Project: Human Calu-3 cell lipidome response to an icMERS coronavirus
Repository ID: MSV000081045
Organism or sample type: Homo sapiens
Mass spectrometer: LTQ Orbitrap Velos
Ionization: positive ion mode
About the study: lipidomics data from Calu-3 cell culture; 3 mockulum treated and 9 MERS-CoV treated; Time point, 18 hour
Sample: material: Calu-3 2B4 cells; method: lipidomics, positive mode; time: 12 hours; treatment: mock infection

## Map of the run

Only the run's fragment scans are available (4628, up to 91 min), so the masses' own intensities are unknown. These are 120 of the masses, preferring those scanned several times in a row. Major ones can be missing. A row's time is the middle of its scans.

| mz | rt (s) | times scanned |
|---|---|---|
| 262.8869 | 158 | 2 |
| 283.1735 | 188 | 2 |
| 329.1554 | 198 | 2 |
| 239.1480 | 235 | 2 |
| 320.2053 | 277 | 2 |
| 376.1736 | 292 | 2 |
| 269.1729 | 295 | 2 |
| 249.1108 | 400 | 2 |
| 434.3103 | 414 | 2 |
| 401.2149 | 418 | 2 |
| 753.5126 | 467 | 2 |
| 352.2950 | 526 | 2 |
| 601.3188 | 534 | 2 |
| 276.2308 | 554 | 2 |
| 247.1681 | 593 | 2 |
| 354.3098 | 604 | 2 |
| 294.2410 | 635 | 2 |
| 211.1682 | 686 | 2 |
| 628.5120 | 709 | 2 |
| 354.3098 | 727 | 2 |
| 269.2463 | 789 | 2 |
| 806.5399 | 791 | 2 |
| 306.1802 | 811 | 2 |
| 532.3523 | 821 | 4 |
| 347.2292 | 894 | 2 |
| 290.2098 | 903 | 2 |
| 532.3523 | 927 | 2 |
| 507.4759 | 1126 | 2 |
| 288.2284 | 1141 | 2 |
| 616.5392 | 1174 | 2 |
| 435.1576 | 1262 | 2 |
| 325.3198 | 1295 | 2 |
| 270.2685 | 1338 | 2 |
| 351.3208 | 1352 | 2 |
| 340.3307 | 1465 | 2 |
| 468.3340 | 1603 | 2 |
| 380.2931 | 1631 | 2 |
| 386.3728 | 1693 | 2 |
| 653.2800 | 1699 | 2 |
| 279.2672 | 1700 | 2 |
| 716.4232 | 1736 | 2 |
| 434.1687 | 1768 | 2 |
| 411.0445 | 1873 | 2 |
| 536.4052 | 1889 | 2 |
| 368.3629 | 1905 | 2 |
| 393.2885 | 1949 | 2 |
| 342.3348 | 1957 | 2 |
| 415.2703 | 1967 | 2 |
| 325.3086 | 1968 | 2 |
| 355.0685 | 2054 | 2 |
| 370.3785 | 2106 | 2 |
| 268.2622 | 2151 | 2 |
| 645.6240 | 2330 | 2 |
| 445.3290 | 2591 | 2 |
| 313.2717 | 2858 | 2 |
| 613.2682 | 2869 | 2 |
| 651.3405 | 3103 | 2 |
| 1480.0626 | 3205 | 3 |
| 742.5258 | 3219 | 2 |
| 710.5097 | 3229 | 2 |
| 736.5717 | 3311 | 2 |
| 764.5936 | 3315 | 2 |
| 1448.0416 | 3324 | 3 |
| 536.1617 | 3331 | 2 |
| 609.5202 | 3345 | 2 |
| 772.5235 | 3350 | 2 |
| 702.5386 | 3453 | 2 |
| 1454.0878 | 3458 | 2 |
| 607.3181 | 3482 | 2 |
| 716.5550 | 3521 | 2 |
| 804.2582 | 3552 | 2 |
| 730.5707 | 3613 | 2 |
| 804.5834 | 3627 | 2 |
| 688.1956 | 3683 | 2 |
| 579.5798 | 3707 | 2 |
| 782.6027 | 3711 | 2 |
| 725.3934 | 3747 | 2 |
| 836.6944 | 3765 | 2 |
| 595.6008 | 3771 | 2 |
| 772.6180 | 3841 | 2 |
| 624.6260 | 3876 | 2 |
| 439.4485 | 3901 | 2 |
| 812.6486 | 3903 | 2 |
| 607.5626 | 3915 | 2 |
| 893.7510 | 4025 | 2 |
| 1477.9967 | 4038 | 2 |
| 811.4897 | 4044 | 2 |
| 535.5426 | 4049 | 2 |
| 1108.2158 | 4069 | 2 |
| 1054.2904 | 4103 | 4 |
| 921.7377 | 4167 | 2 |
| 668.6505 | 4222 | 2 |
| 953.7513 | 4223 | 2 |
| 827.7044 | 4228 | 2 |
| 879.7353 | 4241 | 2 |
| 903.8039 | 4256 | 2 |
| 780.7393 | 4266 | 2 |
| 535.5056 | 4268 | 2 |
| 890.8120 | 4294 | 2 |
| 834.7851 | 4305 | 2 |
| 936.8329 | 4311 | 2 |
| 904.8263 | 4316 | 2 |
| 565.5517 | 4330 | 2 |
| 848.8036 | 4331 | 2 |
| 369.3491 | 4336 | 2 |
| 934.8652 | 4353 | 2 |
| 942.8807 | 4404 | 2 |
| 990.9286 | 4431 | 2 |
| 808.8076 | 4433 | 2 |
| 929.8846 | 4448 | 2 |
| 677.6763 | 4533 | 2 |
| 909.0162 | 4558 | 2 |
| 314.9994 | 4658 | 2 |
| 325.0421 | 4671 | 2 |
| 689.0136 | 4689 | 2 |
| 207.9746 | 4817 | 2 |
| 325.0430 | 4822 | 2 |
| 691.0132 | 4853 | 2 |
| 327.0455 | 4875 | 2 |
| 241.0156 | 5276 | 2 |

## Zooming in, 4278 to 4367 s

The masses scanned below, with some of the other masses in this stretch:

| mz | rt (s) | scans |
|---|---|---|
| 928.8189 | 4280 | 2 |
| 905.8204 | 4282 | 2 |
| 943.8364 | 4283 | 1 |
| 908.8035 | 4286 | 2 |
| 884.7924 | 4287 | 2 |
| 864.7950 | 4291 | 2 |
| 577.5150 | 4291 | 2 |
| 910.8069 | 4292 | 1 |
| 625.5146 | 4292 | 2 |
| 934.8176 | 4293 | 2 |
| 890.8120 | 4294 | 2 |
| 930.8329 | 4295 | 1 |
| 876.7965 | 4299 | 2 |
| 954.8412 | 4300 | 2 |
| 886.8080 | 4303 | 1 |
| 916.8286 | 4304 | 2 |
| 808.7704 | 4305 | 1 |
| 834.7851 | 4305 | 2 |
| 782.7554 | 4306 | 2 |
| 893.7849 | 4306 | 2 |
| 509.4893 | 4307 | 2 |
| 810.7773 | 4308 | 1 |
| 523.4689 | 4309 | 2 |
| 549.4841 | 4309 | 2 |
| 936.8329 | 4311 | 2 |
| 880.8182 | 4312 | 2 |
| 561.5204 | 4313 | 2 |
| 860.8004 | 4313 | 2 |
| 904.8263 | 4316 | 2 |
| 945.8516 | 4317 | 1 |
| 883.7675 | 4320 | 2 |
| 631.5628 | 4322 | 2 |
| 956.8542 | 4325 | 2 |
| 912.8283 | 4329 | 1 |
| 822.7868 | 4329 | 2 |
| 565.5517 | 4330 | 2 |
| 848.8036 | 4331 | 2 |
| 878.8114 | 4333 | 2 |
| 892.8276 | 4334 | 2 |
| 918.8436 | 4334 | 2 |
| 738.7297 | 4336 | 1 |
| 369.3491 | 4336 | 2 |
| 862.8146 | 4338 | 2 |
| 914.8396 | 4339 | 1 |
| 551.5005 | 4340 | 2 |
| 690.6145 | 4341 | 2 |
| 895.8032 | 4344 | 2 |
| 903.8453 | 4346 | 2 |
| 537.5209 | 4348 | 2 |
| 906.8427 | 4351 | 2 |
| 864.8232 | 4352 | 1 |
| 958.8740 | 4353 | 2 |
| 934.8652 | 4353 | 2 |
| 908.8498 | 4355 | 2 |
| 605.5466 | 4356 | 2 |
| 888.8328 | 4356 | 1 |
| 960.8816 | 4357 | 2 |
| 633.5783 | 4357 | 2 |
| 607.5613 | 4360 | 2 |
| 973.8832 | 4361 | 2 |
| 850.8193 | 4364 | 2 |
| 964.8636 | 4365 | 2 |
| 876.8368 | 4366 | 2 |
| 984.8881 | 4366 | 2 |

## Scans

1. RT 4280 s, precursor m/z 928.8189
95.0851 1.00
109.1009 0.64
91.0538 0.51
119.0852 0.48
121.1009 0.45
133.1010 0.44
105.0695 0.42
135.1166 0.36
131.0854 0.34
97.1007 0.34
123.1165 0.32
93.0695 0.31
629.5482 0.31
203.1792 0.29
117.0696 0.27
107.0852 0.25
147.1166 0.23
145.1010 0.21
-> Ion formula probably C59H108NO6+.

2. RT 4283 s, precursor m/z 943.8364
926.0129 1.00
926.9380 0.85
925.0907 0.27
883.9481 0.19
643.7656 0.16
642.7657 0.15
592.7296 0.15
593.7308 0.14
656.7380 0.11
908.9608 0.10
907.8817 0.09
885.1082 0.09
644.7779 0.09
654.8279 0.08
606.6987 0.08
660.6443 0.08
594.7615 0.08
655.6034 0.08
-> Ion formula probably C59H111N2O6+. This ion alone may not settle the call.

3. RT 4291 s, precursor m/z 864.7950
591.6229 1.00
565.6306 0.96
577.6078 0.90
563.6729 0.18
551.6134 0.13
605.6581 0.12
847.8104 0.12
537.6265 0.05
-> Ion formula probably C54H106NO6+.

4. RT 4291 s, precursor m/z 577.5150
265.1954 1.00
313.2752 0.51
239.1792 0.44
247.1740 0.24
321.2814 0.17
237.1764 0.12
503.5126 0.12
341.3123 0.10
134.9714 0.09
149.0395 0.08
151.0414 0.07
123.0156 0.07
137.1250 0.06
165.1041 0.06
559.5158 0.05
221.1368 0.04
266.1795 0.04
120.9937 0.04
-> Likely formula C37H70O5 ([M+H-H2O]+, ion C37H69O4+). Likely class: Glycerolipids. This scan alone may not settle the call.
Annotated peaks:
265.1954 C20H25+
239.1792 C18H23+

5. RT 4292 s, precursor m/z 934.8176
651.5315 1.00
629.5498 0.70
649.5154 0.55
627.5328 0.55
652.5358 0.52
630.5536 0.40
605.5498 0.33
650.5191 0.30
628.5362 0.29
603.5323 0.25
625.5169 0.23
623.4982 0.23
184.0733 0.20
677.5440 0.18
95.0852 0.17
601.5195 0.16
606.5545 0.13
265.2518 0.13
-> Ion formula probably C61H108NO5+.
Annotated peaks:
651.5315 C43H71O4+
649.5154 C43H69O4+
629.5498 C41H73O4+
627.5328 C41H71O4+
625.5169 C41H69O4+
605.5498 C39H73O4+
603.5323 C39H71O4+
601.5195 C39H69O4+
265.2518 C18H33O+
95.0852 C7H11+

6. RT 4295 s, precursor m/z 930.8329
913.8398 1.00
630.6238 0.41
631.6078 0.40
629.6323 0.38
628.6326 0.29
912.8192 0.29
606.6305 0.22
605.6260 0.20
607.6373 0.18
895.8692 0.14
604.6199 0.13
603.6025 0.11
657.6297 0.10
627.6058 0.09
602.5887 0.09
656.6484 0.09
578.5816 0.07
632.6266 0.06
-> The ion is C59H110NO6+. What was isolated is the M+2 isotope of that ion.

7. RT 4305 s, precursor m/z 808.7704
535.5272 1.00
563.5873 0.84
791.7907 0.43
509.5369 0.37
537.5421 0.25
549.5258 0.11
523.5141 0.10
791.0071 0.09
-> Ion formula probably C51H102NO5+. This scan alone may not settle the call.

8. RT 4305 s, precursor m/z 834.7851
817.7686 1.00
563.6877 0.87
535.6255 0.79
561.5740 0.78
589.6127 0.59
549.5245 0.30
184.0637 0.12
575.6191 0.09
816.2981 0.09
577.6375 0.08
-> Ion formula probably C53H104NO5+.

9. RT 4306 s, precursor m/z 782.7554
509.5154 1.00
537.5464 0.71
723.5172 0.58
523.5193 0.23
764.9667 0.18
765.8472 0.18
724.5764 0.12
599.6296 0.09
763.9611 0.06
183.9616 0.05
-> Ion formula probably C49H100NO5+.

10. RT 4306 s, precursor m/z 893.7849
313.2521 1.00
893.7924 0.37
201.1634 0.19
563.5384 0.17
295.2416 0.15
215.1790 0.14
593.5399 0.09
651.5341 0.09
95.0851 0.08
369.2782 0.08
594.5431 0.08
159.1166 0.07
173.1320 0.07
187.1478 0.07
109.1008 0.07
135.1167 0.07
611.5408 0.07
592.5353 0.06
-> By mass alone: 173.1320 C13H17+, 159.1166 C12H15+, 135.1167 C10H15+, 109.1008 C8H13+, 95.0851 C7H11+.

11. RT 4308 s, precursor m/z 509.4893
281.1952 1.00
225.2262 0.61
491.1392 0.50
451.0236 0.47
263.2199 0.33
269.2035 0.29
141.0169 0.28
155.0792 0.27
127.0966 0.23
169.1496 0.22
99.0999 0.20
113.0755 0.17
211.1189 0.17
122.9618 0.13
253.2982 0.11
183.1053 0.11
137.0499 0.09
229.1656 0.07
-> Ion formula probably C33H65O3+. This scan alone may not settle the call. Some main peaks are unassigned, so the spectrum may be mixed.

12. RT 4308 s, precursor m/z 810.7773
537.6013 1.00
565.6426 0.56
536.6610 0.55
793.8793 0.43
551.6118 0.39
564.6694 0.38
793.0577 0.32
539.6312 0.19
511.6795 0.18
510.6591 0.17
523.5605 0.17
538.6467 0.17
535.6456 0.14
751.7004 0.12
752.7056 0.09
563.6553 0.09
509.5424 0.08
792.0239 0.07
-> Ion formula probably C51H102NO5+. What was isolated is the M+2 isotope of that ion.

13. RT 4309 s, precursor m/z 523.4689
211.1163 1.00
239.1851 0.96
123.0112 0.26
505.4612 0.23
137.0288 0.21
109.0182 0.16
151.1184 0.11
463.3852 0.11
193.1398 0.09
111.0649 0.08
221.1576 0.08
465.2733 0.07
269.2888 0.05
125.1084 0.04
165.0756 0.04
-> The ion is C33H63O4+. This scan alone may not settle the call.

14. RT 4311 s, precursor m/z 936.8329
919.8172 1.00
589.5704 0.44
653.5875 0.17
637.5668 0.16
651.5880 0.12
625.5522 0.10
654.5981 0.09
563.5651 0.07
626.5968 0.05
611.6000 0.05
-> Ion formula probably C61H110NO5+. This scan alone may not settle the call.

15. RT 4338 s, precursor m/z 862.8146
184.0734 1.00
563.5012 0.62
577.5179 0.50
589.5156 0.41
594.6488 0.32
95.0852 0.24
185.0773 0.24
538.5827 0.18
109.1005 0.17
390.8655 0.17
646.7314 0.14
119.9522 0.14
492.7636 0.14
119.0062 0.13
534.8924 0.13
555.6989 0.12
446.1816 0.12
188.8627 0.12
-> By mass alone: 109.1005 C8H13+, 95.0852 C7H11+.

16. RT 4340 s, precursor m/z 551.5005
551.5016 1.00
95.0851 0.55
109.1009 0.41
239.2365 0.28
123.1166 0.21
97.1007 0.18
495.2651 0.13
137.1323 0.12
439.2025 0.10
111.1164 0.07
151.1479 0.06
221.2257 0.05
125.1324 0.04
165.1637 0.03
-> The ion is C35H67O4+. Likely class: Glycerolipids.
Annotated peaks:
551.5016 precursor
239.2365 C16H31O+
221.2257 C16H29+
165.1637 C12H21+
151.1479 C11H19+
137.1323 C10H17+
125.1324 C9H17+
123.1166 C9H15+
111.1164 C8H15+
109.1009 C8H13+
97.1007 C7H13+
95.0851 C7H11+

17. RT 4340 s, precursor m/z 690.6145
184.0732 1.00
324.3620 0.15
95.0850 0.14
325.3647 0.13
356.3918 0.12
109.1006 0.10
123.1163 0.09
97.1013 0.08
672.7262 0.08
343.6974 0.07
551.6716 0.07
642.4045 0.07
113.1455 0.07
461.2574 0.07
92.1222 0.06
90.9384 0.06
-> By mass alone: 123.1163 C9H15+, 109.1006 C8H13+, 97.1013 C7H13+, 95.0850 C7H11+.

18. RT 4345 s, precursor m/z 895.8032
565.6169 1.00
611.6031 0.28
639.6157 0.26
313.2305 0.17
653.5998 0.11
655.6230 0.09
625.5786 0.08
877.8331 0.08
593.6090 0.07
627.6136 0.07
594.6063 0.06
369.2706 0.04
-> The ion is C59H107O5+. This scan alone may not settle the call.

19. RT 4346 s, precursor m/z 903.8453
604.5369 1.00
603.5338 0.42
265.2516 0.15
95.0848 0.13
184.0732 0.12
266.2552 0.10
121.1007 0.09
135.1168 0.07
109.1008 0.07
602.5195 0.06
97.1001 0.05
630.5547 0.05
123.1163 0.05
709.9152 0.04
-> Ion formula probably C57H111N2O5+. This ion alone may not settle the call.

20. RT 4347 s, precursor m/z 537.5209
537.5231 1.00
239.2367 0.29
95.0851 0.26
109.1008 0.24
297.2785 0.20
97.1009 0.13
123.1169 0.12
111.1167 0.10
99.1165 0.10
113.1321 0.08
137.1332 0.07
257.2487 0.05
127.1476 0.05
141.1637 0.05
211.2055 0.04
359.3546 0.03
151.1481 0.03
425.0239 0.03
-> Formula candidates: C35H69O3+ 0.78. Top candidate: [M+H]+ of C35H68O3. Assuming C35H69O3+: assigned ions: 297.2785 C19H37O2+, 239.2367 C16H31O+, 211.2055 C14H27O+, 151.1481 C11H19+, 141.1637 C10H21+, 137.1332 C10H17+, 127.1476 C9H19+, 123.1169 C9H15+, 113.1321 C8H17+, 111.1167 C8H15+, 109.1008 C8H13+, 99.1165 C7H15+, 97.1009 C7H13+, 95.0851 C7H11+.

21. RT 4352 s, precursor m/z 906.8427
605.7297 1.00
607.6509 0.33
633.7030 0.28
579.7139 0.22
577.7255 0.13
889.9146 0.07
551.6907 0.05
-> Ion formula probably C57H112NO6+.

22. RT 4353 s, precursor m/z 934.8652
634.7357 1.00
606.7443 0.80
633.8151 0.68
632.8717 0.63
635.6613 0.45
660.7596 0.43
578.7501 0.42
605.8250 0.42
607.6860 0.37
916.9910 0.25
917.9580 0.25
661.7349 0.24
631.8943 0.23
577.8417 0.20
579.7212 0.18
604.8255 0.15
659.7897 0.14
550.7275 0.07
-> Ion formula probably C59H114NO6+. What was isolated is the M+2 isotope of that ion.

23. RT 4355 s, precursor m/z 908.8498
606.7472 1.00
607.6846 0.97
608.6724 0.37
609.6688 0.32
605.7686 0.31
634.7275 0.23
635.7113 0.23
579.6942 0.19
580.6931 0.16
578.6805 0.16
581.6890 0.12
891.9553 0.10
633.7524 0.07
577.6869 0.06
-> Ion formula probably C57H112NO6+. What was isolated is the M+2 isotope of that ion.

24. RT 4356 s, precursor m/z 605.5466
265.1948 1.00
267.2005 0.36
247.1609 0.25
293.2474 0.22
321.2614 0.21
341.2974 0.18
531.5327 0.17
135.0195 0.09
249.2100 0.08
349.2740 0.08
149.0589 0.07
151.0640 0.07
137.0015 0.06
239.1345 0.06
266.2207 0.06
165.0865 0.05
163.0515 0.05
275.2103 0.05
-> Ion formula probably C39H73O4+. This scan alone may not settle the call.
Annotated peaks:
349.2740 C22H37O3+
293.2474 C19H33O2+
265.1948 C20H25+
149.0589 C9H9O2+

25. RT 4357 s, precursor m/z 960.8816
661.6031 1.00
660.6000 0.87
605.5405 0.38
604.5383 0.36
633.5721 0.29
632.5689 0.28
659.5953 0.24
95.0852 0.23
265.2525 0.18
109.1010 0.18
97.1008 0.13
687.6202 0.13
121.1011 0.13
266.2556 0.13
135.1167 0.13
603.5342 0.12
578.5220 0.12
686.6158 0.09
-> The ion is C61H116NO6+. What was isolated is the M+2 isotope of that ion.

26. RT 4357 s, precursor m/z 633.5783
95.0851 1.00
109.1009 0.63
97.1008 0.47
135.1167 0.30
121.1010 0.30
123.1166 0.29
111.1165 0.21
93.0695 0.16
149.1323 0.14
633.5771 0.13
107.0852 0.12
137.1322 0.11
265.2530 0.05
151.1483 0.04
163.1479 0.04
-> Ion formula probably C41H77O4+.
Annotated peaks:
633.5771 precursor
265.2530 C18H33O+
163.1479 C12H19+
151.1483 C11H19+
149.1323 C11H17+
137.1322 C10H17+
135.1167 C10H15+
123.1166 C9H15+
121.1010 C9H13+
111.1165 C8H15+
109.1009 C8H13+
107.0852 C8H11+
97.1008 C7H13+
95.0851 C7H11+
93.0695 C7H9+

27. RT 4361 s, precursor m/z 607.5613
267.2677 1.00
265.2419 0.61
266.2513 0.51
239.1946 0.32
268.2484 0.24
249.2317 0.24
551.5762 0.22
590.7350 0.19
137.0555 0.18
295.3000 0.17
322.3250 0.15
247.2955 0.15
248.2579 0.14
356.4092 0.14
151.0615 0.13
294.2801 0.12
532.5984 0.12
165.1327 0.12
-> Ion formula probably C39H75O4+.

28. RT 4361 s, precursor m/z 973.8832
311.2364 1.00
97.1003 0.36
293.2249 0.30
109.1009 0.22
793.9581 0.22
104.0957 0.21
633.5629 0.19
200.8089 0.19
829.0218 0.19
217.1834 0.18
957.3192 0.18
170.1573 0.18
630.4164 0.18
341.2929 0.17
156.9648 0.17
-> Ion formula probably C61H117N2O6+. This ion alone may not settle the call.
Annotated peaks:
311.2364 C22H31O+
293.2249 C22H29+
109.1009 C8H13+
97.1003 C7H13+

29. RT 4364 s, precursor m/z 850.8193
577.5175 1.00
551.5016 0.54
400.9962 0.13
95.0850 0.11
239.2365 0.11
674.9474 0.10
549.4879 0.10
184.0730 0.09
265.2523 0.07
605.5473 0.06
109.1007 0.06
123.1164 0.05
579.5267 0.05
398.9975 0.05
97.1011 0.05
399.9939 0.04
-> Ion formula probably C54H108NO5+. This scan alone may not settle the call. Some main peaks are unassigned, so the spectrum may be mixed.

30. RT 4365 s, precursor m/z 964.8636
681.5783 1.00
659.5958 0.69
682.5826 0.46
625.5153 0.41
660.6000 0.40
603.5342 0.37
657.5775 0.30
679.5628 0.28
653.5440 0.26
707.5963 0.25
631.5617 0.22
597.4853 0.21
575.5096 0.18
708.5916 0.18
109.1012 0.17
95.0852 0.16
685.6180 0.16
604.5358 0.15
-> Ion formula probably C63H114NO5+. This scan alone may not settle the call.
Annotated peaks:
708.5916 C46H78NO4+
707.5963 C47H79O4+
681.5783 C45H77O4+
679.5628 C45H75O4+
659.5958 C43H79O4+
625.5153 C41H69O4+
603.5342 C39H71O4+
597.4853 C39H65O4+
109.1012 C8H13+
95.0852 C7H11+

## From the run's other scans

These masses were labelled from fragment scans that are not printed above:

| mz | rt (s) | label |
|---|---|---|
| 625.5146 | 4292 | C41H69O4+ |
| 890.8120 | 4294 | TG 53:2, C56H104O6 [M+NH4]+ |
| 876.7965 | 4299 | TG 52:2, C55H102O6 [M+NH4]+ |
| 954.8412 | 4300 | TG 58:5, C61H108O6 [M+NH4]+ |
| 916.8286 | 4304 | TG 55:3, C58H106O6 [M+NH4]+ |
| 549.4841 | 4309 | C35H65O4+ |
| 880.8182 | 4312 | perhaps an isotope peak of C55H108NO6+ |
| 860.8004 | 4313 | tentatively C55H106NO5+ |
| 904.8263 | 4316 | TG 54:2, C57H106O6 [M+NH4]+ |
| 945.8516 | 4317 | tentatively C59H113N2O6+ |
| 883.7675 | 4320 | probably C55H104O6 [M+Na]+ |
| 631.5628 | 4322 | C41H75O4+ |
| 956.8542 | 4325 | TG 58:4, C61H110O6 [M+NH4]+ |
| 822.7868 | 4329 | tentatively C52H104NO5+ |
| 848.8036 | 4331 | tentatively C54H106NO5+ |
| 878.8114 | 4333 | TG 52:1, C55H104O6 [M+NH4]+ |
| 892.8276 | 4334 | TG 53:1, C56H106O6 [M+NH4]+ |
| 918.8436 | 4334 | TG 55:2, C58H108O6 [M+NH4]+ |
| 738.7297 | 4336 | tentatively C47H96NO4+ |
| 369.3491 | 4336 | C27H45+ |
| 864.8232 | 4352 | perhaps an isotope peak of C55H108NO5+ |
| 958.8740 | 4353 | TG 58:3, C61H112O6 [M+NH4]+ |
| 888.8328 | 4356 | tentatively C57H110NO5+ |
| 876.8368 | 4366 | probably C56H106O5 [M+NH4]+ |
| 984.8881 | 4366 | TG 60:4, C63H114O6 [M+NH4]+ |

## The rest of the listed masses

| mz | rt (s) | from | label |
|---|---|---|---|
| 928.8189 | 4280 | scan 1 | perhaps an isotope peak of C59H108NO6+ |
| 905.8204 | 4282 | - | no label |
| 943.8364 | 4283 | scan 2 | tentatively C59H111N2O6+ |
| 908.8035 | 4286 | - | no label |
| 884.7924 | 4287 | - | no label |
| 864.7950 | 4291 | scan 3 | tentatively C54H106NO6+ |
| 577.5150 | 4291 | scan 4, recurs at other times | probably C37H70O5 [M+H-H2O]+ (perhaps background, or a peak's tail) |
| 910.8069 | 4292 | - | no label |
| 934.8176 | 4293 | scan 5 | tentatively C61H108NO5+ |
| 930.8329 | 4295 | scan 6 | perhaps an isotope peak of C59H110NO6+ |
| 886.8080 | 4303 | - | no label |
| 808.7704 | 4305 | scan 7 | tentatively C51H102NO5+ |
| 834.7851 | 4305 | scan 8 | tentatively C53H104NO5+ |
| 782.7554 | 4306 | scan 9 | tentatively C49H100NO5+ |
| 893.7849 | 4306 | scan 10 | no label |
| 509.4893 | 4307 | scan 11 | tentatively C33H65O3+ (the spectrum may be mixed) |
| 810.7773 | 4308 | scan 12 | perhaps an isotope peak of C51H102NO5+ |
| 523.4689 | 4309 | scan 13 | probably C33H63O4+ |
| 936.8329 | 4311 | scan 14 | tentatively C61H110NO5+ |
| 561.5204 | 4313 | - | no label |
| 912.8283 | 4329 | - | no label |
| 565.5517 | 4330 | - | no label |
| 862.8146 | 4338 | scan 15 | no label |
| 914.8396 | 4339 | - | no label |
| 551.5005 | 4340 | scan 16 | C35H67O4+ |
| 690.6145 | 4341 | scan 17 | no label |
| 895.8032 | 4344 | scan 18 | probably C59H107O5+ |
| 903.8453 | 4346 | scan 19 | tentatively C57H111N2O5+ |
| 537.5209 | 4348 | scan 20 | no label |
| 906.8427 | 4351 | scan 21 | tentatively C57H112NO6+ |
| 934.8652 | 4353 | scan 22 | perhaps an isotope peak of C59H114NO6+ |
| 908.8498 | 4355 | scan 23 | perhaps an isotope peak of C57H112NO6+ |
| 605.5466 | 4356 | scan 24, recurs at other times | tentatively C39H73O4+ (perhaps background, or a peak's tail) |
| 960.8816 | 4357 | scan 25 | perhaps an isotope peak of C61H116NO6+ |
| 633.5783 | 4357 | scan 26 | tentatively C41H77O4+ |
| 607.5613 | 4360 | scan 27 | tentatively C39H75O4+ |
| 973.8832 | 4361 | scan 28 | tentatively C61H117N2O6+ |
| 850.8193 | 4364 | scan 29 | tentatively C54H108NO5+ (the spectrum may be mixed) |
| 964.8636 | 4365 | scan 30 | tentatively C63H114NO5+ |